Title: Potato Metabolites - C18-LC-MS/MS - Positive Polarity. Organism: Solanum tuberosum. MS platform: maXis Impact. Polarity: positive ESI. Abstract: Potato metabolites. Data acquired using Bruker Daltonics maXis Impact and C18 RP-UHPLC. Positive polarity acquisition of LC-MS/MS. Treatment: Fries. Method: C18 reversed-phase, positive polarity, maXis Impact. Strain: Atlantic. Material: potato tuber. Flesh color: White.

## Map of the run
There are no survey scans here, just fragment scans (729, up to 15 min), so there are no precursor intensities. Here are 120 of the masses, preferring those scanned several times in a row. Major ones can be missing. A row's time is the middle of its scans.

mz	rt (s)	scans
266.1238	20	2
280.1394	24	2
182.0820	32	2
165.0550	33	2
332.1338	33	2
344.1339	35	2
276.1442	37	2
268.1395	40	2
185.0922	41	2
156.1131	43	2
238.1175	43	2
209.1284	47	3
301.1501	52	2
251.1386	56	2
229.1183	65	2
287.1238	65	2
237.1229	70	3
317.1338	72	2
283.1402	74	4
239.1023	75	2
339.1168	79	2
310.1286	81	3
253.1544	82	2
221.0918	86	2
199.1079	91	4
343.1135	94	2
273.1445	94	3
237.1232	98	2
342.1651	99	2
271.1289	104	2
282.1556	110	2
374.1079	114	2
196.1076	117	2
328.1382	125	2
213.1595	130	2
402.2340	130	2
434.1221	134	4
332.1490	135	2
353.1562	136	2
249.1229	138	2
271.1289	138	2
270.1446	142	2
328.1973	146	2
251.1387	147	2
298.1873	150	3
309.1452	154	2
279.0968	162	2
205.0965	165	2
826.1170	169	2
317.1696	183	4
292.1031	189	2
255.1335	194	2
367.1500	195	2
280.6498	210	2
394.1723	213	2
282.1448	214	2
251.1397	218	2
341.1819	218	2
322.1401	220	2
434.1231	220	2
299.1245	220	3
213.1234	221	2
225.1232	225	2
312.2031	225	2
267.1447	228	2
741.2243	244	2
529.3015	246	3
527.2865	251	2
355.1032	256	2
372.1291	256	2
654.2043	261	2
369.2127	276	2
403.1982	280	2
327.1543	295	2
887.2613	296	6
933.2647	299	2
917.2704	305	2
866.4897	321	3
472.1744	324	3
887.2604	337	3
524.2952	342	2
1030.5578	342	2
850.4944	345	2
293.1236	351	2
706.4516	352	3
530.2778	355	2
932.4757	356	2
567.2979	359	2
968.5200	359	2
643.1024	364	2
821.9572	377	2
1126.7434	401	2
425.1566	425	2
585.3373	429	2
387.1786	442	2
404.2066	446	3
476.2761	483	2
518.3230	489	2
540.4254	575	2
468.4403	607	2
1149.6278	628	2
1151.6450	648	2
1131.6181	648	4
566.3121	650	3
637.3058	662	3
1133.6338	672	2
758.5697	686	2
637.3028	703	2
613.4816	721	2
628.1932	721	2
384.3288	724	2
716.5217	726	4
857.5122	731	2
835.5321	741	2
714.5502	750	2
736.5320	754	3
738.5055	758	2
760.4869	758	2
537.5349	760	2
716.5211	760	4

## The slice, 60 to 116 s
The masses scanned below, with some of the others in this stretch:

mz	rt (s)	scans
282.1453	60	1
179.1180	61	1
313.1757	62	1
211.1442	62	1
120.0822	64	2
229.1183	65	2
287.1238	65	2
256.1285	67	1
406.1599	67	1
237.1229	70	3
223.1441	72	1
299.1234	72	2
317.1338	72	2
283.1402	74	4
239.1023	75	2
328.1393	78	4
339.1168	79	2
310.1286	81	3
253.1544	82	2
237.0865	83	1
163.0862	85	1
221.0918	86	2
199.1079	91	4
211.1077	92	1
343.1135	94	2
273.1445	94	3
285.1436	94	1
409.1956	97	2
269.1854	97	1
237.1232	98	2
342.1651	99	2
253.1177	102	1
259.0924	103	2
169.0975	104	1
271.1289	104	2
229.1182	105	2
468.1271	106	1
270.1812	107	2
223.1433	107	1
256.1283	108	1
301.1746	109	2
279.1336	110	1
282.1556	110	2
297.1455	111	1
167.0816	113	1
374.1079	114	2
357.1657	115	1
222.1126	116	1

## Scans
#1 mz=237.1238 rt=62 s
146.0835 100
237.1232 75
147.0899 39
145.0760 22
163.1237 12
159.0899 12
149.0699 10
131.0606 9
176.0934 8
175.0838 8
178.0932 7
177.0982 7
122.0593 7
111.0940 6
Likely formula C12H16N2O3 ([M+H]+, ion C12H17N2O3+). Estimated probability 0.79.
Fragment ions:
  237.1232 = C12H17N2O3+ precursor
  163.1237 = C10H15N2+
  149.0699 = C8H9N2O+
  146.0835 = C9H10N2+•
  145.0760 = C9H9N2+
  131.0606 = C8H7N2+
  122.0593 = C7H8NO+

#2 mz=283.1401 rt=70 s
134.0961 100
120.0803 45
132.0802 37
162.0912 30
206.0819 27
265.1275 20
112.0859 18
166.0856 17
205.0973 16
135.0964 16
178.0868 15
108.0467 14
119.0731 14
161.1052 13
Likely formula C12H18N4O4 ([M+H]+, ion C12H19N4O4+). Estimated probability 0.74.
Fragment ions:
  265.1275 = C12H17N4O3+
  206.0819 = C11H12NO3+
  205.0973 = C11H13N2O2+
  178.0868 = C10H12NO2+
  166.0856 = C9H12NO2+
  162.0912 = C10H12NO+
  134.0961 = C9H12N+
  132.0802 = C9H10N+
  120.0803 = C8H10N+
  119.0731 = C8H9N+•
  112.0859 = C5H10N3+

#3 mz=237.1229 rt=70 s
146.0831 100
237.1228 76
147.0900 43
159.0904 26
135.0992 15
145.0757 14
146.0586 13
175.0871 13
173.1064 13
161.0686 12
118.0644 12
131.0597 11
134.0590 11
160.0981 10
Likely formula C12H16N2O3 ([M+H]+, ion C12H17N2O3+). Estimated probability 0.79.
Fragment ions:
  237.1228 = C12H17N2O3+ precursor
  175.0871 = C10H11N2O+
  173.1064 = C11H13N2+
  159.0904 = C10H11N2+
  146.0831 = C9H10N2+•
  145.0757 = C9H9N2+
  134.0590 = C8H8NO+
  131.0597 = C8H7N2+
  118.0644 = C8H8N+

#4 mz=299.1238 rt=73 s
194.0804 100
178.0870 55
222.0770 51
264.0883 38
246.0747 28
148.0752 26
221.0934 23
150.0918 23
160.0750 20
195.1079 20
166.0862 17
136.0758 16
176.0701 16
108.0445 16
Ion formula probably C13H19N2O6+. Estimated probability 0.81.
Fragment ions:
  264.0883 = C13H14NO5+
  246.0747 = C13H12NO4+
  222.0770 = C11H12NO4+
  221.0934 = C11H13N2O3+
  194.0804 = C10H12NO3+
  178.0870 = C10H12NO2+
  176.0701 = C10H10NO2+
  166.0862 = C9H12NO2+
  160.0750 = C10H10NO+
  150.0918 = C9H12NO+
  148.0752 = C9H10NO+
  136.0758 = C8H10NO+
  108.0445 = C6H6NO+

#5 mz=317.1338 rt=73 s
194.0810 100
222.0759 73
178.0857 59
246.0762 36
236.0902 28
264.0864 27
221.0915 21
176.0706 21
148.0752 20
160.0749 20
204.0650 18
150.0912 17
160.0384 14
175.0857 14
Ion formula probably C13H21N2O7+. Estimated probability 0.61.
Fragment ions:
  264.0864 = C13H14NO5+
  246.0762 = C13H12NO4+
  236.0902 = C12H14NO4+
  222.0759 = C11H12NO4+
  221.0915 = C11H13N2O3+
  204.0650 = C11H10NO3+
  194.0810 = C10H12NO3+
  178.0857 = C10H12NO2+
  176.0706 = C10H10NO2+
  175.0857 = C10H11N2O+
  160.0749 = C10H10NO+
  160.0384 = C9H6NO2+
  150.0912 = C9H12NO+
  148.0752 = C9H10NO+

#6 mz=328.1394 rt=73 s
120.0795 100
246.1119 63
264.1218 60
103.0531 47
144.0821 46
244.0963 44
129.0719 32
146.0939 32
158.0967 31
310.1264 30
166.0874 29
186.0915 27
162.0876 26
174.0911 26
[M+H]+ of C15H21NO7; a weak lead is O=CC(NC(Cc1ccccc1)C(=O)O)C(O)C(O)C(O)CO or something close to it. Estimated probability 0.67.
Chance of each structure for C15H21NO7 [M+H]+:
  O=CC(NC(Cc1ccccc1)C(=O)O)C(O)C(O)C(O)CO: 32%
  none of these: 68%
Fragment ions:
  310.1264 = C15H20NO6+
  264.1218 = C14H18NO4+
  246.1119 = C14H16NO3+
  244.0963 = C14H14NO3+
  186.0915 = C12H12NO+
  174.0911 = C11H12NO+
  166.0874 = C9H12NO2+
  158.0967 = C11H12N+
  120.0795 = C8H10N+
  103.0531 = C8H7+

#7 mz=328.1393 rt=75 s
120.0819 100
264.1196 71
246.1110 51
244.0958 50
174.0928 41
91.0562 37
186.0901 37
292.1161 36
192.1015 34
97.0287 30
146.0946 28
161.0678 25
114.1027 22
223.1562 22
[M+H]+ of C15H21NO7; best candidate, uncertain: O=CC(NC(Cc1ccccc1)C(=O)O)C(O)C(O)C(O)CO. Estimated probability 0.50.
Chance of each structure for C15H21NO7 [M+H]+:
  O=CC(NC(Cc1ccccc1)C(=O)O)C(O)C(O)C(O)CO: 50%
  2-amino-5,6,7,8,9-pentahydroxy-1-phenylnonane-3,4-dione, NC(Cc1ccccc1)C(=O)C(=O)C(O)C(O)C(O)C(O)CO: 4%
  none of these: 46%
Fragment ions:
  292.1161 = C15H18NO5+
  246.1110 = C14H16NO3+
  244.0958 = C14H14NO3+
  223.1562 = C13H21NO2+•
  192.1015 = C11H14NO2+
  186.0901 = C12H12NO+
  120.0819 = C8H10N+
  97.0287 = C5H5O2+

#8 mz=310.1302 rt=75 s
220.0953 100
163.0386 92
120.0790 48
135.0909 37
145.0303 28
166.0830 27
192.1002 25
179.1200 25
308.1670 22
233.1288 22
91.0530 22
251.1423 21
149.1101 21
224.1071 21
Ion formula probably C15H20NO6+. This ion alone may not settle the call.

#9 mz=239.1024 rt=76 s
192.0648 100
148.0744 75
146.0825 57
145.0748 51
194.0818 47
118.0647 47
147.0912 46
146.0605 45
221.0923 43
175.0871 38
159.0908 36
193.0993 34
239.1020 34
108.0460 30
Likely formula C11H14N2O4 ([M+H]+, ion C11H15N2O4+). Estimated probability 0.79.
Fragment ions:
  239.1020 = C11H15N2O4+ precursor
  221.0923 = C11H13N2O3+
  194.0818 = C10H12NO3+
  192.0648 = C10H10NO3+
  175.0871 = C10H11N2O+
  159.0908 = C10H11N2+
  148.0744 = C9H10NO+
  147.0912 = C9H11N2+
  146.0605 = C9H8NO+
  145.0748 = C9H9N2+
  118.0647 = C8H8N+

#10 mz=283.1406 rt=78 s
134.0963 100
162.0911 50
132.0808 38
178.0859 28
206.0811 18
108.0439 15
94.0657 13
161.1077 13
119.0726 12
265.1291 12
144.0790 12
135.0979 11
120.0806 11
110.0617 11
Likely formula C12H18N4O4 ([M+H]+, ion C12H19N4O4+). Estimated probability 0.93. Likely class: Carboxylic acids and derivatives.
Fragment ions:
  265.1291 = C12H17N4O3+
  206.0811 = C11H12NO3+
  178.0859 = C10H12NO2+
  162.0911 = C10H12NO+
  161.1077 = C10H13N2+
  134.0963 = C9H12N+
  132.0808 = C9H10N+
  120.0806 = C8H10N+
  119.0726 = C8H9N+•
  108.0439 = C6H6NO+
  94.0657 = C6H8N+

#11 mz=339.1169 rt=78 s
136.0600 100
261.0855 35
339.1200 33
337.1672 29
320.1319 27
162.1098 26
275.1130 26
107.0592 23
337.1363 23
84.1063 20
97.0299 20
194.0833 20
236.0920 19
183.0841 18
No formula scored well. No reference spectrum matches.

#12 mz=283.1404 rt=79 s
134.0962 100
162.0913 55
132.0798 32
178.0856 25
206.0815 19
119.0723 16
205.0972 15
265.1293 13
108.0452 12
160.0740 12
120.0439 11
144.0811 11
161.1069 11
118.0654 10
Likely formula C12H18N4O4 ([M+H]+, ion C12H19N4O4+). Estimated probability 0.93. Likely class: Carboxylic acids and derivatives.
Fragment ions:
  265.1293 = C12H17N4O3+
  206.0815 = C11H12NO3+
  205.0972 = C11H13N2O2+
  178.0856 = C10H12NO2+
  162.0913 = C10H12NO+
  161.1069 = C10H13N2+
  144.0811 = C10H10N+
  134.0962 = C9H12N+
  132.0798 = C9H10N+
  120.0439 = C7H6NO+
  119.0723 = C8H9N+•
  118.0654 = C8H8N+
  108.0452 = C6H6NO+

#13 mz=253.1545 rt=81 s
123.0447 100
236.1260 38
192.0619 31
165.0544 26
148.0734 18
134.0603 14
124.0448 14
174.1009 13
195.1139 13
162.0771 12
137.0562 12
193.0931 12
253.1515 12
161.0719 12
Likely formula C13H20N2O3 ([M+H]+, ion C13H21N2O3+).

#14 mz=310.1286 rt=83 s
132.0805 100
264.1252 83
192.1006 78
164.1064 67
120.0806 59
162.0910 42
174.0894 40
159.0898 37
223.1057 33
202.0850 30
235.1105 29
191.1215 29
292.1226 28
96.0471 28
Likely formula C15H19NO6 ([M+H]+, ion C15H20NO6+). Estimated probability 0.77.
Fragment ions:
  202.0850 = C12H12NO2+
  192.1006 = C11H14NO2+
  164.1064 = C10H14NO+
  162.0910 = C10H12NO+
  132.0805 = C9H10N+
  120.0806 = C8H10N+

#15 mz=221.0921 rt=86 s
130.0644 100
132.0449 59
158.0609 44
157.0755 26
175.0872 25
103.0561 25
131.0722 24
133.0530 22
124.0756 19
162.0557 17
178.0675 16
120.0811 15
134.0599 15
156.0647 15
Ion formula C11H13N2O3+; adduct and structure open. Estimated probability 0.99.
Fragment ions:
  175.0872 = C10H11N2O+
  162.0557 = C9H8NO2+
  158.0609 = C10H8NO+
  157.0755 = C10H9N2+
  156.0647 = C7H10NO3+
  134.0599 = C8H8NO+
  133.0530 = C8H7NO+•
  132.0449 = C8H6NO+
  131.0722 = C9H9N+•
  130.0644 = C9H8N+
  124.0756 = C7H10NO+
  120.0811 = C8H10N+

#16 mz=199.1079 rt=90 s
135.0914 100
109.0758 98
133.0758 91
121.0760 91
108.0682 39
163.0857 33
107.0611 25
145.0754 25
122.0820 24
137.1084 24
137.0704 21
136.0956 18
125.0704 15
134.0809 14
Ion formula C9H15N2O3+; adduct and structure open. Estimated probability 1.00. Likely class: Diazines.
Fragment ions:
  163.0857 = C9H11N2O+
  145.0754 = C9H9N2+
  137.1084 = C8H13N2+
  137.0704 = C7H9N2O+
  135.0914 = C8H11N2+
  133.0758 = C8H9N2+
  125.0704 = C6H9N2O+
  121.0760 = C7H9N2+
  109.0758 = C6H9N2+
  108.0682 = C6H8N2+•
  107.0611 = C6H7N2+

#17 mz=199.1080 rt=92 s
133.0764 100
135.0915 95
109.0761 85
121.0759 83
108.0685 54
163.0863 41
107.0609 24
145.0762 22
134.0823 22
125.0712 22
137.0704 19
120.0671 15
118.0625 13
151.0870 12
Ion formula C9H15N2O3+; adduct and structure open. Estimated probability 1.00. Likely class: Diazines.
Fragment ions:
  163.0863 = C9H11N2O+
  151.0870 = C8H11N2O+
  145.0762 = C9H9N2+
  137.0704 = C7H9N2O+
  135.0915 = C8H11N2+
  133.0764 = C8H9N2+
  125.0712 = C6H9N2O+
  121.0759 = C7H9N2+
  120.0671 = C7H8N2+•
  109.0761 = C6H9N2+
  108.0685 = C6H8N2+•
  107.0609 = C6H7N2+

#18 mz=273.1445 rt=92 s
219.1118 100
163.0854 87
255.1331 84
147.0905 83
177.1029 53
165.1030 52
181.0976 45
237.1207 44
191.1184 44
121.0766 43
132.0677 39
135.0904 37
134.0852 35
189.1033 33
Likely formula C12H20N2O5 ([M+H]+, ion C12H21N2O5+). Estimated probability 0.97. Likely class: Diazines.
Chance of each structure for C12H20N2O5 [M+H]+:
  4-[5-(3,4-dihydroxybutyl)pyrazin-2-yl]butane-1,2,3-triol, OCC(O)CCc1cnc(CC(O)C(O)CO)cn1: 18%
  none of these: 82%
Fragment ions:
  255.1331 = C12H19N2O4+
  219.1118 = C12H15N2O2+
  191.1184 = C11H15N2O+
  189.1033 = C11H13N2O+
  181.0976 = C9H13N2O2+
  177.1029 = C10H13N2O+
  165.1030 = C9H13N2O+
  163.0854 = C9H11N2O+
  147.0905 = C9H11N2+
  135.0904 = C8H11N2+
  132.0677 = C8H8N2+•
  121.0766 = C7H9N2+

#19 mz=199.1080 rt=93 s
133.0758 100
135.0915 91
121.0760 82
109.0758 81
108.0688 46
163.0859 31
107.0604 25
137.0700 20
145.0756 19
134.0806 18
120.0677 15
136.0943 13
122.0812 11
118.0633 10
Ion formula C9H15N2O3+; adduct and structure open. Estimated probability 1.00. Likely class: Diazines.
Fragment ions:
  163.0859 = C9H11N2O+
  145.0756 = C9H9N2+
  137.0700 = C7H9N2O+
  135.0915 = C8H11N2+
  133.0758 = C8H9N2+
  121.0760 = C7H9N2+
  120.0677 = C7H8N2+•
  109.0758 = C6H9N2+
  108.0688 = C6H8N2+•
  107.0604 = C6H7N2+

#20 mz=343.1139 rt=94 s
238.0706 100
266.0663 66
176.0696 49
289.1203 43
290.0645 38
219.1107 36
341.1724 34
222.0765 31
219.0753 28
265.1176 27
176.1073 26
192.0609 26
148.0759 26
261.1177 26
Ion formula C14H19N2O8+; adduct and structure open. A better scan would help confirm this. Estimated probability 0.94.
Fragment ions:
  290.0645 = C14H12NO6+
  266.0663 = C12H12NO6+
  265.1176 = C13H17N2O4+
  238.0706 = C11H12NO5+
  222.0765 = C11H12NO4+
  219.0753 = C11H11N2O3+
  176.1073 = C11H14NO+
  176.0696 = C10H10NO2+
  148.0759 = C9H10NO+

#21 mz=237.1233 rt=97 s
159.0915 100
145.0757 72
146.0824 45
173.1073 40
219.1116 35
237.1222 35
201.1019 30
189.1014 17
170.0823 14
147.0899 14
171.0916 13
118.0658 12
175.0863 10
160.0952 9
Appears at about the same time as scan 18, and together they fit one molecule, C12H20N2O5, as [M+H]+ there and [M+H-2H2O]+ here. That would make the ion C12H17N2O3+.
Fragment ions:
  237.1222 = C12H17N2O3+ precursor
  219.1116 = C12H15N2O2+
  201.1019 = C12H13N2O+
  189.1014 = C11H13N2O+
  175.0863 = C10H11N2O+
  173.1073 = C11H13N2+
  171.0916 = C11H11N2+
  170.0823 = C8H12NO3+
  159.0915 = C10H11N2+
  145.0757 = C9H9N2+
  118.0658 = C8H8N+

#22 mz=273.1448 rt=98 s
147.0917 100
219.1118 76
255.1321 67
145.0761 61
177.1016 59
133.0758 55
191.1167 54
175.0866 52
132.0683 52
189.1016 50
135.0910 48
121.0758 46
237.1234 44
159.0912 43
Likely formula C12H20N2O5 ([M+H]+, ion C12H21N2O5+). Estimated probability 0.99.
Chance of each structure for C12H20N2O5 [M+H]+:
  4-[5-(3,4-dihydroxybutyl)pyrazin-2-yl]butane-1,2,3-triol, OCC(O)CCc1cnc(CC(O)C(O)CO)cn1: 18%
  none of these: 82%
Fragment ions:
  255.1321 = C12H19N2O4+
  237.1234 = C12H17N2O3+
  219.1118 = C12H15N2O2+
  191.1167 = C11H15N2O+
  189.1016 = C11H13N2O+
  177.1016 = C10H13N2O+
  175.0866 = C10H11N2O+
  159.0912 = C10H11N2+
  147.0917 = C9H11N2+
  145.0761 = C9H9N2+
  135.0910 = C8H11N2+
  133.0758 = C8H9N2+
  132.0683 = C8H8N2+•
  121.0758 = C7H9N2+

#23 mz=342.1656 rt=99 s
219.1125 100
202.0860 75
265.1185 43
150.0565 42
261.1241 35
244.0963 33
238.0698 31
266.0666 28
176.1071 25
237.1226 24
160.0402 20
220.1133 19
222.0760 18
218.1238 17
Ion formula probably C15H24N3O6+. Estimated probability 0.61.
Fragment ions:
  265.1185 = C13H17N2O4+
  261.1241 = C14H17N2O3+
  244.0963 = C14H14NO3+
  238.0698 = C11H12NO5+
  237.1226 = C12H17N2O3+
  222.0760 = C11H12NO4+
  219.1125 = C12H15N2O2+
  202.0860 = C12H12NO2+
  176.1071 = C11H14NO+
  160.0402 = C9H6NO2+

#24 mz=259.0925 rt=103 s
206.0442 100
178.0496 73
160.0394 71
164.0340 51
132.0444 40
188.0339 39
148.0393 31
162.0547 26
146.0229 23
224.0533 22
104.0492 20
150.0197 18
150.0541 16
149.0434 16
Ion formula C10H15N2O6+; adduct and structure open. Estimated probability 0.99.
Fragment ions:
  206.0442 = C10H8NO4+
  188.0339 = C10H6NO3+
  178.0496 = C9H8NO3+
  164.0340 = C8H6NO3+
  162.0547 = C9H8NO2+
  160.0394 = C9H6NO2+
  150.0541 = C8H8NO2+
  150.0197 = C7H4NO3+
  149.0434 = C5H9O5+
  148.0393 = C8H6NO2+
  132.0444 = C8H6NO+
  104.0492 = C7H6N+

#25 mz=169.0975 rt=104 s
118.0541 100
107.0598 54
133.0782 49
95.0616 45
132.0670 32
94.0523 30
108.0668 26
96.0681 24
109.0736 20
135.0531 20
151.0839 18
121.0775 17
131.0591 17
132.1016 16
Ion formula C8H13N2O2+; adduct and structure open. A better scan would help confirm this.

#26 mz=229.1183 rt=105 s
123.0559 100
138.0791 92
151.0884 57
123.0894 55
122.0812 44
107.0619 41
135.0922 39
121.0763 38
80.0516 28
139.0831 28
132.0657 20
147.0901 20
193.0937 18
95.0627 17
Likely formula C10H16N2O4 ([M+H]+, ion C10H17N2O4+).

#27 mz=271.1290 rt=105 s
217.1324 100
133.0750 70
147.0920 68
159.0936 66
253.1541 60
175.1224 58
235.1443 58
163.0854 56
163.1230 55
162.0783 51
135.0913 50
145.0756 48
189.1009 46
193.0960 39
Likely formula C12H18N2O5 ([M+H]+, ion C12H19N2O5+). Estimated probability 0.76.
Chance of each structure for C12H18N2O5 [M+H]+:
  OCC(O)C=Cc1cnc(CC(O)C(O)CO)cn1: 12%
  none of these: 88%
Fragment ions:
  193.0960 = C10H13N2O2+
  189.1009 = C11H13N2O+
  175.1224 = C11H15N2+
  163.1230 = C10H15N2+
  163.0854 = C9H11N2O+
  162.0783 = C9H10N2O+•
  147.0920 = C9H11N2+
  145.0756 = C9H9N2+
  135.0913 = C8H11N2+
  133.0750 = C8H9N2+

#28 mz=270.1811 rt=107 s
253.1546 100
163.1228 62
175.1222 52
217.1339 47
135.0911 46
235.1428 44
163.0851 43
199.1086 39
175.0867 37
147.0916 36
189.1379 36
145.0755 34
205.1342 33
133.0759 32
Ion formula probably C13H24N3O3+. Estimated probability 0.51.
Fragment ions:
  253.1546 = C13H21N2O3+
  235.1428 = C13H19N2O2+
  217.1339 = C13H17N2O+
  205.1342 = C12H17N2O+
  199.1086 = C9H15N2O3+
  189.1379 = C12H17N2+
  175.1222 = C11H15N2+
  175.0867 = C10H11N2O+
  163.1228 = C10H15N2+
  147.0916 = C9H11N2+
  145.0755 = C9H9N2+
  135.0911 = C8H11N2+
  133.0759 = C8H9N2+

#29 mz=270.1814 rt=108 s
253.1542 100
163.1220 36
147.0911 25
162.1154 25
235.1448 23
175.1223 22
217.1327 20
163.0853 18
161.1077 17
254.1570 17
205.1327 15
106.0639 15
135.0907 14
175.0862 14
Ion formula probably C13H24N3O3+. Estimated probability 0.51.
Fragment ions:
  253.1542 = C13H21N2O3+
  235.1448 = C13H19N2O2+
  217.1327 = C13H17N2O+
  205.1327 = C12H17N2O+
  175.1223 = C11H15N2+
  175.0862 = C10H11N2O+
  163.1220 = C10H15N2+
  162.1154 = C10H14N2+•
  161.1077 = C10H13N2+
  147.0911 = C9H11N2+
  135.0907 = C8H11N2+
  106.0639 = C7H8N+

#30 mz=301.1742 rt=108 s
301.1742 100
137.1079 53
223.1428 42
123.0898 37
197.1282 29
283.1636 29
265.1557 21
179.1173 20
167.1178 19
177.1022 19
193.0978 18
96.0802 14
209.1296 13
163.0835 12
Neutral losses: H2O to 283.1636. Low-mass fragments fit 137.1079 C8H13N2+. No formula scored well. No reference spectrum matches.

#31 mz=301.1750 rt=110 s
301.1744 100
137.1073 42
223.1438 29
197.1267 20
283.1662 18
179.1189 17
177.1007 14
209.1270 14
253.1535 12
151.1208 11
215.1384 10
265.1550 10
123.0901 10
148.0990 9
Neutral losses: 2 H2O to 265.1550. Low-mass fragments fit 137.1073 C8H13N2+. No formula scored well. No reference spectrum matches.

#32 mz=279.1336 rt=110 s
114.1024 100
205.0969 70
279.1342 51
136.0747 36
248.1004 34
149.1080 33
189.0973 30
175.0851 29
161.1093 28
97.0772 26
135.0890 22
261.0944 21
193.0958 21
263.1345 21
Low-mass fragments fit 97.0772 C5H9N2+. No formula scored well. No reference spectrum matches.

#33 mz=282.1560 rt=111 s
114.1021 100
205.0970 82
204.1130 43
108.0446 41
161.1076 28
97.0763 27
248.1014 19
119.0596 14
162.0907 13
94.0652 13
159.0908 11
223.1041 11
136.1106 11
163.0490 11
Low-mass fragments fit 97.0763 C5H9N2+, 94.0652 C6H8N+. Formula candidates: C12H20N5O3+ 0.23. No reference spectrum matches.

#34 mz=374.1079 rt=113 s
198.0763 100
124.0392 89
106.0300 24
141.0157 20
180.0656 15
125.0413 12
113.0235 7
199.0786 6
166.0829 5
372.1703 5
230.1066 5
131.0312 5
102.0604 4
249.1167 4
Likely formula C15H19NO10 ([M+H]+, ion C15H20NO10+). Estimated probability 0.92. Likely class: Organooxygen compounds.
Chance of each structure for C15H19NO10 [M+H]+:
  O=C(OCC(O)COC1OC(C(=O)O)C(O)C(O)C1O)c1cccnc1 (in silico): 15%
  O=C(OCC(CO)OC1OC(C(=O)O)C(O)C(O)C1O)c1cccnc1 (in silico): 6%
  none of these: 79%
Fragment ions:
  198.0763 = C9H12NO4+
  180.0656 = C9H10NO3+
  124.0392 = C6H6NO2+
  113.0235 = C5H5O3+

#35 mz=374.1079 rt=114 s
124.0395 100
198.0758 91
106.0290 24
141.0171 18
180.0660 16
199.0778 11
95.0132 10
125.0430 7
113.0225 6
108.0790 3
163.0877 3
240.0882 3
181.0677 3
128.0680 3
Likely formula C15H19NO10 ([M+H]+, ion C15H20NO10+). Estimated probability 0.93. Likely class: Organooxygen compounds.
Chance of each structure for C15H19NO10 [M+H]+:
  O=C(OCC(O)COC1OC(C(=O)O)C(O)C(O)C1O)c1cccnc1 (in silico): 15%
  O=C(OCC(CO)OC1OC(C(=O)O)C(O)C(O)C1O)c1cccnc1 (in silico): 6%
  none of these: 79%
Fragment ions:
  198.0758 = C9H12NO4+
  180.0660 = C9H10NO3+
  141.0171 = C6H5O4+
  124.0395 = C6H6NO2+
  113.0225 = C5H5O3+
  106.0290 = C6H4NO+
  95.0132 = C5H3O2+

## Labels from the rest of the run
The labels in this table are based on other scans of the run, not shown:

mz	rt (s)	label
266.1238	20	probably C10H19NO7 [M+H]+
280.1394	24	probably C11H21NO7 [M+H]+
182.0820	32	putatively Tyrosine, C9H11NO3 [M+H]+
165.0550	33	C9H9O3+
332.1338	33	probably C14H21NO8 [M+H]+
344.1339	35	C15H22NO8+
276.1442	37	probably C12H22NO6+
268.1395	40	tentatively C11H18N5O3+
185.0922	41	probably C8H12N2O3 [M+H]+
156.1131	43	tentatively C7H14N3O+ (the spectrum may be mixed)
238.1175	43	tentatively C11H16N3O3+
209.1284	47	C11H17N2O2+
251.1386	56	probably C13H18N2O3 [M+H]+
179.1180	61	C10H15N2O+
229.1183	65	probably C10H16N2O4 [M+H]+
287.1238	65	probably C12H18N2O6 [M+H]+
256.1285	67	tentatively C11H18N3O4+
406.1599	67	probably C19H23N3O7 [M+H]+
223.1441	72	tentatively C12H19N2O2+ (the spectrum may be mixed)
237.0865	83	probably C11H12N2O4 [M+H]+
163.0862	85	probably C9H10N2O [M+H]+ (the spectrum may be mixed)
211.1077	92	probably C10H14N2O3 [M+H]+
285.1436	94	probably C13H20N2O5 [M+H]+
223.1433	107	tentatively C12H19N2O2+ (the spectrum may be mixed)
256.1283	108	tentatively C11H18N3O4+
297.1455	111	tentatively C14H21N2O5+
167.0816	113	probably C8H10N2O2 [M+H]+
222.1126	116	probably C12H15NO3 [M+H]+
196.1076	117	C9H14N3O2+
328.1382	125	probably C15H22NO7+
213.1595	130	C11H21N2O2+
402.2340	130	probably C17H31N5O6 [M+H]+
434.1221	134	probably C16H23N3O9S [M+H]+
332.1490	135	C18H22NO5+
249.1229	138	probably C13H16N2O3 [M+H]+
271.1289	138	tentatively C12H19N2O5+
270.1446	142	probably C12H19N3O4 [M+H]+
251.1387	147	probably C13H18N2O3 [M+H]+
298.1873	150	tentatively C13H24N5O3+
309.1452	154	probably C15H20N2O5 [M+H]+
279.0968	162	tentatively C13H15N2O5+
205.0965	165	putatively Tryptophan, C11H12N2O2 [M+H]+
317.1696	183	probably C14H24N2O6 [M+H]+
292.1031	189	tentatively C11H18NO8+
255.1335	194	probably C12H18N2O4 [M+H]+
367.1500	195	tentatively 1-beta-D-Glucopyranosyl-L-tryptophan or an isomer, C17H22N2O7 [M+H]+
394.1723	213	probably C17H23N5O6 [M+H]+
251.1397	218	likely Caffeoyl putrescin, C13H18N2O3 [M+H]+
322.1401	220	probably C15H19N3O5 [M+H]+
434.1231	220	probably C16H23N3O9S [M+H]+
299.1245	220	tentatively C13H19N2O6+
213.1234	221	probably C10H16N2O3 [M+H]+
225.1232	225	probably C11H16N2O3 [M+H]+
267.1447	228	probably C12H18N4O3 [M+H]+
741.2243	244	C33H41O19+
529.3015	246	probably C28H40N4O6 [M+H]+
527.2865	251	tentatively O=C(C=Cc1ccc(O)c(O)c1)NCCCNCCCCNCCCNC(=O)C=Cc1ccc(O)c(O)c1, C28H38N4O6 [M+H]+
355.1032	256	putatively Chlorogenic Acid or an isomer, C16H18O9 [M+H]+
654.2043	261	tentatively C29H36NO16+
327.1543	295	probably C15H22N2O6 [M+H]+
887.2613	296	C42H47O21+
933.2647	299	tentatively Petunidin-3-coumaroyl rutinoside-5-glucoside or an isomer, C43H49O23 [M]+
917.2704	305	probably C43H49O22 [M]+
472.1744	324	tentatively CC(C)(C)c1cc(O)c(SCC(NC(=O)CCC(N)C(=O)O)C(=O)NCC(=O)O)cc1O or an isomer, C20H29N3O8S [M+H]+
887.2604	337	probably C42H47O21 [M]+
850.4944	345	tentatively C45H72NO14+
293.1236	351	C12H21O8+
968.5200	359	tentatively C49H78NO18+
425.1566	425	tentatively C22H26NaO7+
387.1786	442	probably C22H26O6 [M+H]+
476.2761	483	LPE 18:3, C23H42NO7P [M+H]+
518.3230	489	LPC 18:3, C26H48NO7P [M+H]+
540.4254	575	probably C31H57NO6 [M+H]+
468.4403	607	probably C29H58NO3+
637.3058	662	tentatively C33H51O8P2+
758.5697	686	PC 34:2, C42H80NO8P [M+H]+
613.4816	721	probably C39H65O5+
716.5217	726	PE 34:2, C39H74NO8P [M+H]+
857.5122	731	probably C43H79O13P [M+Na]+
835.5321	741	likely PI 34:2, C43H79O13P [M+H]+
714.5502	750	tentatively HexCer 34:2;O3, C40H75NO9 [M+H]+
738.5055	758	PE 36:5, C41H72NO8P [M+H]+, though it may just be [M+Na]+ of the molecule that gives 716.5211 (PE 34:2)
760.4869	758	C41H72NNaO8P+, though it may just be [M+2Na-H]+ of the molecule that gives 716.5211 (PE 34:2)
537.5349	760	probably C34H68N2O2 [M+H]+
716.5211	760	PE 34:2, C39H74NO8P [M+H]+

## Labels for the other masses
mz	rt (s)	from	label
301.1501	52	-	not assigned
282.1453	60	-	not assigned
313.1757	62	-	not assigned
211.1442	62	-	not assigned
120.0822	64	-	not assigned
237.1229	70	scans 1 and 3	probably C12H16N2O3 [M+H]+
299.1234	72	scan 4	tentatively C13H19N2O6+
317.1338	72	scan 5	tentatively C13H21N2O7+
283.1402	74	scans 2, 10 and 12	probably C12H18N4O4 [M+H]+
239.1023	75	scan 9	probably C11H14N2O4 [M+H]+
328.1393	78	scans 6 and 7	tentatively O=CC(NC(Cc1ccccc1)C(=O)O)C(O)C(O)C(O)CO or an isomer, C15H21NO7 [M+H]+
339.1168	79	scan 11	not assigned
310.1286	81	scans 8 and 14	probably C15H19NO6 [M+H]+
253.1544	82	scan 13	probably C13H20N2O3 [M+H]+
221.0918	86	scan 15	C11H13N2O3+
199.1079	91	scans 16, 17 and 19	C9H15N2O3+
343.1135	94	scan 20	probably C14H19N2O8+
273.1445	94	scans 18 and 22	probably C12H20N2O5 [M+H]+
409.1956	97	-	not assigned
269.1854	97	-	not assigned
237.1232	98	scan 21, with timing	probably [M+H-2H2O]+ of the molecule that gives 273.1445 (C12H20N2O5)
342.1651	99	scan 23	tentatively C15H24N3O6+
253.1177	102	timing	probably [M+H-H2O]+ of the molecule that gives 271.1289 (C12H18N2O5)
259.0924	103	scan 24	C10H15N2O6+
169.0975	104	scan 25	probably C8H13N2O2+
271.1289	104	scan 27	probably C12H18N2O5 [M+H]+
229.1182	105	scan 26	probably C10H16N2O4 [M+H]+
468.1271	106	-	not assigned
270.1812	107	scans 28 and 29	tentatively C13H24N3O3+
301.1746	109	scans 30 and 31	not assigned
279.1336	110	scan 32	not assigned
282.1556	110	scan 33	not assigned
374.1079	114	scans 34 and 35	probably C15H19NO10 [M+H]+
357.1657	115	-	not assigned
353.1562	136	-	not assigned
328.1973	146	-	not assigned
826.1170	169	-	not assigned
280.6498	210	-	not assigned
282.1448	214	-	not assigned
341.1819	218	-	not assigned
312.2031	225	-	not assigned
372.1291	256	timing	probably [M+NH4]+ of the molecule that gives 355.1032 (putatively Chlorogenic Acid or an isomer)
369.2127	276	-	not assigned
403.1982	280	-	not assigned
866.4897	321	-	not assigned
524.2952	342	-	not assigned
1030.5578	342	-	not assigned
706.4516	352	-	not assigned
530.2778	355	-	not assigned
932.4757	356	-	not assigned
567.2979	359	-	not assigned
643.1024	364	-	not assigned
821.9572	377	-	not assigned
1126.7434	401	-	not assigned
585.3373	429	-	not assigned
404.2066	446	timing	probably [M+NH4]+ of the molecule that gives 387.1786 (C22H26O6)
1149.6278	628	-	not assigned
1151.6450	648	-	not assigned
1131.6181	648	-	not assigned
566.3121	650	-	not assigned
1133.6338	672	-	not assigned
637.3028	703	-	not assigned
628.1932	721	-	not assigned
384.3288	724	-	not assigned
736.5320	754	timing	probably [M+Na]+ of the molecule that gives 714.5502 (tentatively HexCer 34:2;O3)

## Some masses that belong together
- At 94 s, 2 masses probably come from one molecule, C12H20N2O5: 273.1445 [M+H]+ and 237.1232 [M+H-2H2O]+.
- At 104 s, 2 masses probably come from one molecule, C12H18N2O5: 271.1289 [M+H]+ and 253.1177 [M+H-H2O]+.
- At 256 s, 2 masses probably come from one molecule, putatively Chlorogenic Acid or an isomer (C16H18O9): 355.1032 [M+H]+ and 372.1291 [M+NH4]+.
- At 442 s, 2 masses probably come from one molecule, C22H26O6: 387.1786 [M+H]+ and 404.2066 [M+NH4]+.
- At 750 s, 2 masses probably come from one molecule, tentatively HexCer 34:2;O3 (C40H75NO9): 714.5502 [M+H]+ and 736.5320 [M+Na]+.